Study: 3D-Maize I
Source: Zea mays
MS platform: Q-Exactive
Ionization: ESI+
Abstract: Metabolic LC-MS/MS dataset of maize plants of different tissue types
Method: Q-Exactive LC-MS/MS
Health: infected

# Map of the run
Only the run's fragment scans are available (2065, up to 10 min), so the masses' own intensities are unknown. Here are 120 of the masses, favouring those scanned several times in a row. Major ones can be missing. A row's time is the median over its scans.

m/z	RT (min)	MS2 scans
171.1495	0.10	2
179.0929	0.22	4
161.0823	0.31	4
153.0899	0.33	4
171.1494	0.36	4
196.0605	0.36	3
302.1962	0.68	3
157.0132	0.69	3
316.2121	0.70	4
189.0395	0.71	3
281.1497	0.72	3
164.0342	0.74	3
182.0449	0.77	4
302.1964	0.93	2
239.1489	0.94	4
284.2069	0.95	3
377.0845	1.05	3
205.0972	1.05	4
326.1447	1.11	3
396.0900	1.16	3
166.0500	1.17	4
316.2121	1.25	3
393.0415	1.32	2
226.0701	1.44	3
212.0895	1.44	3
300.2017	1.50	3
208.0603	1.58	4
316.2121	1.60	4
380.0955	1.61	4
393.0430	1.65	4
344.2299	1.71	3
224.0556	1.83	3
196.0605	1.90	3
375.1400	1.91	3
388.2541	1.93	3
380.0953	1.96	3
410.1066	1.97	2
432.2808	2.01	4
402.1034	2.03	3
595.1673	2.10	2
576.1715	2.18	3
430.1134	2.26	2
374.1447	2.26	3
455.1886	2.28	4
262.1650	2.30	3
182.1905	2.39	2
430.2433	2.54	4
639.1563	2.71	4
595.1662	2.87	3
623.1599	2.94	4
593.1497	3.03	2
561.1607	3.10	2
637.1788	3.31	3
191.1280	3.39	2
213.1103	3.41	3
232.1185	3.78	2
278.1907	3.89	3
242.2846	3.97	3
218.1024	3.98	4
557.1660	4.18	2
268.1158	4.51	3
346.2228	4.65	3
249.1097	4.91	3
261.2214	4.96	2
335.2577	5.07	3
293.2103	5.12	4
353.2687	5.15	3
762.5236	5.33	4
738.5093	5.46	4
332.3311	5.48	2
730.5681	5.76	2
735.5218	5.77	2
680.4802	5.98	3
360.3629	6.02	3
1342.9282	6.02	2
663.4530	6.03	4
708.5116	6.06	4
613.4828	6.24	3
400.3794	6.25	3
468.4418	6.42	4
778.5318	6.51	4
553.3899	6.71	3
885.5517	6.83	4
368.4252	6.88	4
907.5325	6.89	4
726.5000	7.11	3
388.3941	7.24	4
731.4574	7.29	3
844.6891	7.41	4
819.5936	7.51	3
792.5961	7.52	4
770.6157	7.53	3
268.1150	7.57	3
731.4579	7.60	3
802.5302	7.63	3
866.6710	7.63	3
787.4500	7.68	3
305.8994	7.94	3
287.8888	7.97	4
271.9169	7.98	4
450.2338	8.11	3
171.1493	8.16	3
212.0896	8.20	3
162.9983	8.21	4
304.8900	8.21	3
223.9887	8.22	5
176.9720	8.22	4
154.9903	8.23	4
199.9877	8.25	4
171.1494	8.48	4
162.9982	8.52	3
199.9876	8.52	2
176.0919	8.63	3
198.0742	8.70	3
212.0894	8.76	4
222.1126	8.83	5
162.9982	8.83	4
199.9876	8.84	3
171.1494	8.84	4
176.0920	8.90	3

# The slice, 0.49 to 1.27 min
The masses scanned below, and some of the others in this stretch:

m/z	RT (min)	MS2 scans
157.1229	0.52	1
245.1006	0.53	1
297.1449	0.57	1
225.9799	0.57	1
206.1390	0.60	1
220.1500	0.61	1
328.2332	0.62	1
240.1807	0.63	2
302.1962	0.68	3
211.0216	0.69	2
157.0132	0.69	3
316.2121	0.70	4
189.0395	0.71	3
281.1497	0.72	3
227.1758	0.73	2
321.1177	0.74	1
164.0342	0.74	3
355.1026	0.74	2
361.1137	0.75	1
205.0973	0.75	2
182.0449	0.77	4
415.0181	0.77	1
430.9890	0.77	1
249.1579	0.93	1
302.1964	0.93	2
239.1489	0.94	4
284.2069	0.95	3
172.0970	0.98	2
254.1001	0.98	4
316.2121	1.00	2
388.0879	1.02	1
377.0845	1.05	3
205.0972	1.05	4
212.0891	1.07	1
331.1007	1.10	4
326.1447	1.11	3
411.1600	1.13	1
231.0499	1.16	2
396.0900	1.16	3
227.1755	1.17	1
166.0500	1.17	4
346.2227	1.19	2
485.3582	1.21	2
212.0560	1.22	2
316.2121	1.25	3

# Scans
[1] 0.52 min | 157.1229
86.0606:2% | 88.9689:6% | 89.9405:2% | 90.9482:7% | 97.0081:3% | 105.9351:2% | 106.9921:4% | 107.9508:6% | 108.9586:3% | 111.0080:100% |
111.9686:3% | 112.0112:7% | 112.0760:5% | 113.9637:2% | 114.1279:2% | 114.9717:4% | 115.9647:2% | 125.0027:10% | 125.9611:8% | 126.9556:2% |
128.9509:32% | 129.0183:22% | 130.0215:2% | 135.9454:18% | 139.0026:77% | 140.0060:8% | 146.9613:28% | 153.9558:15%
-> Low-mass fragments fit 112.0760 C6H10NO+.

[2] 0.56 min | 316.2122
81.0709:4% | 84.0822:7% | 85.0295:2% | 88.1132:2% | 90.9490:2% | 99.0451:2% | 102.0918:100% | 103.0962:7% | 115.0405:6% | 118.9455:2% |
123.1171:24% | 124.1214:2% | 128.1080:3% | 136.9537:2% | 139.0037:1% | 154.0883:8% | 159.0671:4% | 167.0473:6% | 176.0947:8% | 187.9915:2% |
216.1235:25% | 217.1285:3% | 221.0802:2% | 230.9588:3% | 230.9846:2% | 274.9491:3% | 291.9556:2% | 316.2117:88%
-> Tentative composition C16H30NO5+. Confidence 0.68.
Chance of each structure for C16H29NO5 [M+H]+: COC(=O)CCC(=O)OCCN1C(C)(C)CC(O)CC1(C)C, p=48%; C=C(CC(=O)OC)OOCCN1C(C)(C)CC(O)CC1(C)C, p=4%; not listed, p=48%
Fragment ions: 81.0709: C6H9+; 102.0918: C5H12NO+; 123.1171: C9H15+; 216.1235: C10H18NO4+; 316.2117: C16H30NO5+ precursor

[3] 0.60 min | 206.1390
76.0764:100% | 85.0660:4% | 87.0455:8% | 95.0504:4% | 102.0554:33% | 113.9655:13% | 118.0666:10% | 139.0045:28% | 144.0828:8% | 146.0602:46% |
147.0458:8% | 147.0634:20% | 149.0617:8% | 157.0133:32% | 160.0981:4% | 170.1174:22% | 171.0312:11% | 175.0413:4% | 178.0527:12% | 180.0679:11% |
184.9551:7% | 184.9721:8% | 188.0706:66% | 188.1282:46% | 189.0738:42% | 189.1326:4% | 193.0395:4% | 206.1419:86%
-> Precursor loses H2O to 188.1282, 2 H2O to 170.1174. Low-mass fragments fit 102.0554 C4H8NO2+, 76.0764 C3H10NO+.

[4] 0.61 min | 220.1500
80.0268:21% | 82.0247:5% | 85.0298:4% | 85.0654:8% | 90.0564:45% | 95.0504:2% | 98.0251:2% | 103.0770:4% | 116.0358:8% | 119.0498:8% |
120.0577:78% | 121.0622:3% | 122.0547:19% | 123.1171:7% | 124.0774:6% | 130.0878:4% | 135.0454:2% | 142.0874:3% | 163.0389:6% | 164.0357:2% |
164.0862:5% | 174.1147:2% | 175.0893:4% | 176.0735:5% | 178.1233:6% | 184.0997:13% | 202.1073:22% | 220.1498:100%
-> Low-mass fragments fit 85.0654 C5H9O+.

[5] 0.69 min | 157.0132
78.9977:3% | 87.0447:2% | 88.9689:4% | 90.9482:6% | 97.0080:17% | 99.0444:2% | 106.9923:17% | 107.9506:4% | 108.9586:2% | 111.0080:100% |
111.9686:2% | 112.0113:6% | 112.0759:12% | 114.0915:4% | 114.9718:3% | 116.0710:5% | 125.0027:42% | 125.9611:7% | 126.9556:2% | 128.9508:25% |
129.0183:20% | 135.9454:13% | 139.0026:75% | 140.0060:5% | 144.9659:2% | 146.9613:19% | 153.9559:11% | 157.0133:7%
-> The ion is C6H5O5+. Confidence 1.00.
Fragment ions: 111.0080: C5H3O3+ loss of CH2O2; 129.0183: C5H5O4+ loss of CO; 157.0133: C6H5O5+ precursor

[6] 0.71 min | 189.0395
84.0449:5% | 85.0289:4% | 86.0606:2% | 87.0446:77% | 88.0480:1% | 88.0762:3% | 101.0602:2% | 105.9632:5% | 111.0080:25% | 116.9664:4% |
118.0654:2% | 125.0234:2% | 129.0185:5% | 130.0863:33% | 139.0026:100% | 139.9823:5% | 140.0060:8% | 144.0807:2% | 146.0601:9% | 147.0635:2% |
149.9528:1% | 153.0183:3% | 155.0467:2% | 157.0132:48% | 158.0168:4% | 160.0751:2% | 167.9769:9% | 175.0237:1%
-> Ion C7H9O6+, likely [M+H]+ of C7H8O6; structure open. Confidence 0.97.
Chance of each structure for C7H8O6 [M+H]+: 2-(2-methoxy-2-oxoethylidene)butanedioic acid, COC(=O)C=C(CC(=O)O)C(=O)O, p=26%; 3-(methoxycarbonyl)pent-2-enedioic acid, COC(=O)C(=CC(=O)O)CC(=O)O, p=13%; not listed, p=61%
Fragment ions: 87.0446: C4H7O2+; 111.0080: C5H3O3+ loss of C2H6O3; 129.0185: C5H5O4+ loss of C2H4O2; 157.0132: C6H5O5+ loss of CH4O

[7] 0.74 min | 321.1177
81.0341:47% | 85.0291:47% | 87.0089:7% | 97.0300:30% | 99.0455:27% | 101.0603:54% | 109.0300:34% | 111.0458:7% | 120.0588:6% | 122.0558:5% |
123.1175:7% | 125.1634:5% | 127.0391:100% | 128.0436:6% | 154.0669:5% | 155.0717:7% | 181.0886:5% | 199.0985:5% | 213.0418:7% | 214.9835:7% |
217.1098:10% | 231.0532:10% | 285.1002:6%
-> The ion is C13H21O9+. This ion alone may not settle the call. Confidence 0.94.
Fragment ions: 81.0341: C5H5O+; 85.0291: C4H5O2+; 101.0603: C5H9O2+; 123.1175: C9H15+; 127.0391: C6H7O3+

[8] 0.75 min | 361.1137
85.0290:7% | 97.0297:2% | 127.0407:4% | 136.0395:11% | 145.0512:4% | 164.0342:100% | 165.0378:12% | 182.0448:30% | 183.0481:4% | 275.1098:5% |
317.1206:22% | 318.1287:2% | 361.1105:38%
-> Tentative composition C15H21O10+. The call may need more than this one scan. Some main peaks are unassigned, so the spectrum may be mixed.

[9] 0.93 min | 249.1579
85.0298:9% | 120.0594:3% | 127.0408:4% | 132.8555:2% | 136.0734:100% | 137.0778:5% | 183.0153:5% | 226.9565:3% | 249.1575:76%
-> The ion is C12H22N2NaO2+. Confidence 0.99.
Fragment ions: 136.0734: C6H11NNaO+; 249.1575: C12H22N2NaO2+ precursor

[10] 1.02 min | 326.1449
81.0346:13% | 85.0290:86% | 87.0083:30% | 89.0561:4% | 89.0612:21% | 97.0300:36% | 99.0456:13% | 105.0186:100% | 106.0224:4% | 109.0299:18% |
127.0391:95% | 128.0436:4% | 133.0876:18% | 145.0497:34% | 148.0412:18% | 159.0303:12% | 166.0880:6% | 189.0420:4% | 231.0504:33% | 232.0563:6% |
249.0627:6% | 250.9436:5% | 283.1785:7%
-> Ion C12H24NO9+, likely [M+NH4]+ of C12H20O9; structure open. This scan alone may not settle the call. Confidence 0.87.
Chance of each structure for C12H20O9 [M+NH4]+: CC(C)OC1OC(COC(=O)CC(=O)O)C(O)C(O)C1O (in silico), p=11%; CCCOC1OC(COC(=O)CC(=O)O)C(O)C(O)C1O (in silico), p=4%; not listed, p=85%
Fragment ions: 81.0346: C5H5O+; 85.0290: C4H5O2+; 87.0083: C3H3O3+; 105.0186: C3H5O4+; 127.0391: C6H7O3+; 145.0497: C6H9O4+; 231.0504: C9H11O7+

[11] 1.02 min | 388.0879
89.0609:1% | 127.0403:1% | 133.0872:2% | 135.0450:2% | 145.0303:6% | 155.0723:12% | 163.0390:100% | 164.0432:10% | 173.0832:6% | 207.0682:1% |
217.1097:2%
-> Ion C15H18NO11+, likely [M+NH4]+ of C15H14O11; structure open. Confidence 0.90.
Chance of each structure for C15H14O11 [M+NH4]+: 2-O-Caffeoylhydroxycitric acid, O=C(O)CC(O)(C(=O)O)C(OC(=O)C=Cc1ccc(O)c(O)c1)C(=O)O, p=23%; not listed, p=77%
Fragment ions: 155.0723: C11H9N+•; 163.0390: C9H7O3+

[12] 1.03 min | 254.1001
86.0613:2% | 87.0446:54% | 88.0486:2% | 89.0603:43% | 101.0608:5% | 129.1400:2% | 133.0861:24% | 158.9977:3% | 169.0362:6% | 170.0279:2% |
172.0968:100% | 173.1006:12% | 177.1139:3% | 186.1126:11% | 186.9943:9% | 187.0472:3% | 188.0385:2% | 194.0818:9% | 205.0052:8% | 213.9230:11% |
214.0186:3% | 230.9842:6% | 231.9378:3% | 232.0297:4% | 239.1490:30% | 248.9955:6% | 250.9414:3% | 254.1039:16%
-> Ion C10H17NNaO5+, likely [M+Na]+ of C10H17NO5; structure open. This scan alone may not settle the call. Confidence 0.71.
Chance of each structure for C10H17NO5 [M+Na]+: 2-[acetyl(2-acetyloxyethyl)amino]ethyl acetate, CC(=O)OCCN(CCOC(C)=O)C(C)=O, p=29%; not listed, p=71%
Fragment ions: 87.0446: C4H7O2+; 89.0603: C4H9O2+; 101.0608: C5H9O2+; 133.0861: C6H13O3+; 172.0968: C8H14NO3+ loss of C2H3NaO2; 186.1126: C9H16NO3+ loss of CHNaO2; 194.0818: C10H12NO3+

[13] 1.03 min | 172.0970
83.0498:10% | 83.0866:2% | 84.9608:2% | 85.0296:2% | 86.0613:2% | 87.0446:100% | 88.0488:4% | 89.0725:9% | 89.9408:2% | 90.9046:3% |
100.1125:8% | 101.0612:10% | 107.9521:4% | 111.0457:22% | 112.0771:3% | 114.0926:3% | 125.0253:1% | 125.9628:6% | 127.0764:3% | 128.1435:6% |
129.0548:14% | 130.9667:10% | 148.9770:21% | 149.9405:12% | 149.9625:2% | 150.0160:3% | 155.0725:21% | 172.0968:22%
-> Tentative composition C8H14NO3+. Confidence 0.80.
Fragment ions: 83.0498: C5H7O+ loss of C3H7NO2; 87.0446: C4H7O2+ loss of C4H7NO; 100.1125: C6H14N+ loss of C2O3; 129.0548: C6H9O3+ loss of C2H5N; 172.0968: C8H14NO3+ precursor

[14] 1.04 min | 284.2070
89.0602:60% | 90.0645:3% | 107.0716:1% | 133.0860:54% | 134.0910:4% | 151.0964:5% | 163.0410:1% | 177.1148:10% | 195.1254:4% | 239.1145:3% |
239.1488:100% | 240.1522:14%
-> Tentatively 3,6,9,12,15-Pentaoxaheptadecan-1-ol, CCOCCOCCOCCOCCOCCO (C12H26O6, [M+NH4]+). Confidence 0.55. Class: Organooxygen compounds.
Chance of each structure for C12H26O6 [M+NH4]+: 3,6,9,12,15-Pentaoxaheptadecan-1-ol, CCOCCOCCOCCOCCOCCO, p=55%; not listed, p=45%
Fragment ions: 89.0602: C4H9O2+; 133.0860: C6H13O3+; 151.0964: C6H15O4+; 239.1488: C10H23O6+ loss of C2H7N

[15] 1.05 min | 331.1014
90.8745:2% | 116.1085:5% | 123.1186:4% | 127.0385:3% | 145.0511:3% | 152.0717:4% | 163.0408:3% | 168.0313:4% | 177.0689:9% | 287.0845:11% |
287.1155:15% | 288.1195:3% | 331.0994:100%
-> Appears at about the same time as scan 10, and together they fit one molecule, C12H20O9, as [M+NH4]+ there and [M+Na]+ here. The ion is then C12H20NaO9+.

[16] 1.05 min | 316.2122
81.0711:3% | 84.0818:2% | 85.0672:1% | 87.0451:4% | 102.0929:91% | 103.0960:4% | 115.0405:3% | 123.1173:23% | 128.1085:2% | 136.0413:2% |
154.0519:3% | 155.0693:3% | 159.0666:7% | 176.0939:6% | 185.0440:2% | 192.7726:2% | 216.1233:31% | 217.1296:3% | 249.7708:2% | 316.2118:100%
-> Tentative composition C16H30NO5+. The call may need more than this one scan.

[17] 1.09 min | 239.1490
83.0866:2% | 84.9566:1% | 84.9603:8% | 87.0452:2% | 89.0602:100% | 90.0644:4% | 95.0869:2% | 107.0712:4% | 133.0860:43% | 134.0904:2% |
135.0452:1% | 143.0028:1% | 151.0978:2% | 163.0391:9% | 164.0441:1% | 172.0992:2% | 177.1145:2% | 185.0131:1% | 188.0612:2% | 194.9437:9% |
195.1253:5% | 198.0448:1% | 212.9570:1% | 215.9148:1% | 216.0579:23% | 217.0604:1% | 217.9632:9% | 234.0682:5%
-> The ion is C10H23O6+. Possibly formed in the source. Confidence 0.99.
Fragment ions: 89.0602: C4H9O2+; 133.0860: C6H13O3+

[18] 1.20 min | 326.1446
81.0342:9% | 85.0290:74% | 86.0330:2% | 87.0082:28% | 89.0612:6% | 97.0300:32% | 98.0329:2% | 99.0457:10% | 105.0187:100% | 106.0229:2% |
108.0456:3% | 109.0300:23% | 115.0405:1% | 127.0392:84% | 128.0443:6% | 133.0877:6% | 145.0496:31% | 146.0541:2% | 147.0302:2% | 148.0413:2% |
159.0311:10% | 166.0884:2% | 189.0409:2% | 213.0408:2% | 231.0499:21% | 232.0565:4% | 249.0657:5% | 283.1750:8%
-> Ion C12H24NO9+, likely [M+NH4]+ of C12H20O9; structure open. Confidence 0.99. Class: Organooxygen compounds.
Chance of each structure for C12H20O9 [M+NH4]+: CC(C)OC1OC(COC(=O)CC(=O)O)C(O)C(O)C1O (in silico), p=15%; CCCOC1OC(COC(=O)CC(=O)O)C(O)C(O)C1O (in silico), p=7%; not listed, p=78%
Fragment ions: 81.0342: C5H5O+; 85.0290: C4H5O2+; 87.0082: C3H3O3+; 105.0187: C3H5O4+; 127.0392: C6H7O3+; 145.0496: C6H9O4+; 231.0499: C9H11O7+

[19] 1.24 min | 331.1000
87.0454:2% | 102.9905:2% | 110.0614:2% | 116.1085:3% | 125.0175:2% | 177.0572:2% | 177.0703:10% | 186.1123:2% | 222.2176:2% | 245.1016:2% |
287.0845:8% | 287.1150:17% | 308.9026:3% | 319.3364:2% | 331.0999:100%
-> This mass peaks at the same time as that of scan 10, and the two masses fit one molecule, C12H20O9, as [M+NH4]+ there and [M+Na]+ here. The ion is then C12H20NaO9+.

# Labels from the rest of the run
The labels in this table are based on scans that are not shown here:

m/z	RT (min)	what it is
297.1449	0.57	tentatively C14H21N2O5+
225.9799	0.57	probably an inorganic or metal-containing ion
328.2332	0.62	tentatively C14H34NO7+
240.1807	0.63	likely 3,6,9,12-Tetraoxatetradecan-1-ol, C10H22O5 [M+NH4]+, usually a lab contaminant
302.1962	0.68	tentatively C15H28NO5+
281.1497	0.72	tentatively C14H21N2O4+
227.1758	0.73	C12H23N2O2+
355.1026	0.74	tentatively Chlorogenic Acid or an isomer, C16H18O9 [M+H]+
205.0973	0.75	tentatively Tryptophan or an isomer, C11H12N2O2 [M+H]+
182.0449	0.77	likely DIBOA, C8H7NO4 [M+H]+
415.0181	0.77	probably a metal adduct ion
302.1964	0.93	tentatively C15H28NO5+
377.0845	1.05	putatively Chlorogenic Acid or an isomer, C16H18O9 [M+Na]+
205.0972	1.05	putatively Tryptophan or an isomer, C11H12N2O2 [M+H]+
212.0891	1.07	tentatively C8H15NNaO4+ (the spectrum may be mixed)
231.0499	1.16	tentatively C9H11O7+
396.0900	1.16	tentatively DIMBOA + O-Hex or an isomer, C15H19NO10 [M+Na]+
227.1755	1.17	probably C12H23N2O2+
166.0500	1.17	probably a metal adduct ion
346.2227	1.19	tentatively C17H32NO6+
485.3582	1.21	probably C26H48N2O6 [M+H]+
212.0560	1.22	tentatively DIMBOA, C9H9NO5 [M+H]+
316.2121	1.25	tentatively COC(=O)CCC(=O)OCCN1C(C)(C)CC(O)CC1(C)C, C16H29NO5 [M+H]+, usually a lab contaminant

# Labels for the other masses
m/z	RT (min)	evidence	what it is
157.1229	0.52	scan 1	unknown
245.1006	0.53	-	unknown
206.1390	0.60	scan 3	unknown
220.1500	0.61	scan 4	unknown
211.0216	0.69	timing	probably [M+Na]+ of the molecule that gives 189.0395 (C7H8O6)
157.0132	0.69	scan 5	C6H5O5+
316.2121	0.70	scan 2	tentatively C16H30NO5+
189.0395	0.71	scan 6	probably C7H8O6 [M+H]+
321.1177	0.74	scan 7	probably C13H21O9+
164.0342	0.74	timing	probably [M+H-H2O]+ of the molecule that gives 182.0449 (likely DIBOA)
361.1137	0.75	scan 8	tentatively C15H21O10+ (the spectrum may be mixed)
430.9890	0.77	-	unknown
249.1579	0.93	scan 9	C12H22N2NaO2+
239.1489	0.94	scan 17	C10H23O6+
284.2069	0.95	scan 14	tentatively 3,6,9,12,15-Pentaoxaheptadecan-1-ol, C12H26O6 [M+NH4]+, usually a lab contaminant
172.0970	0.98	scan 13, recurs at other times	tentatively C8H14NO3+ (perhaps background, or a peak's tail)
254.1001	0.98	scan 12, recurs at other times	probably C10H17NO5 [M+Na]+ (perhaps background, or a peak's tail)
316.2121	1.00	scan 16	tentatively C16H30NO5+
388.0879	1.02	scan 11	probably C15H14O11 [M+NH4]+
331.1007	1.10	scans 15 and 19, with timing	probably [M+Na]+ of the molecule that gives 326.1447 (C12H20O9)
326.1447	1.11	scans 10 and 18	probably C12H20O9 [M+NH4]+
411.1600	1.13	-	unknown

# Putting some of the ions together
- At 0.71 min, 2 masses probably come from one molecule, C7H8O6: 189.0395 [M+H]+ and 211.0216 [M+Na]+.
- At 0.77 min, 2 masses probably come from one molecule, likely DIBOA (C8H7NO4): 182.0449 [M+H]+ and 164.0342 [M+H-H2O]+.
- At 1.11 min, 2 masses probably come from one molecule, C12H20O9: 326.1447 [M+NH4]+ and 331.1007 [M+Na]+.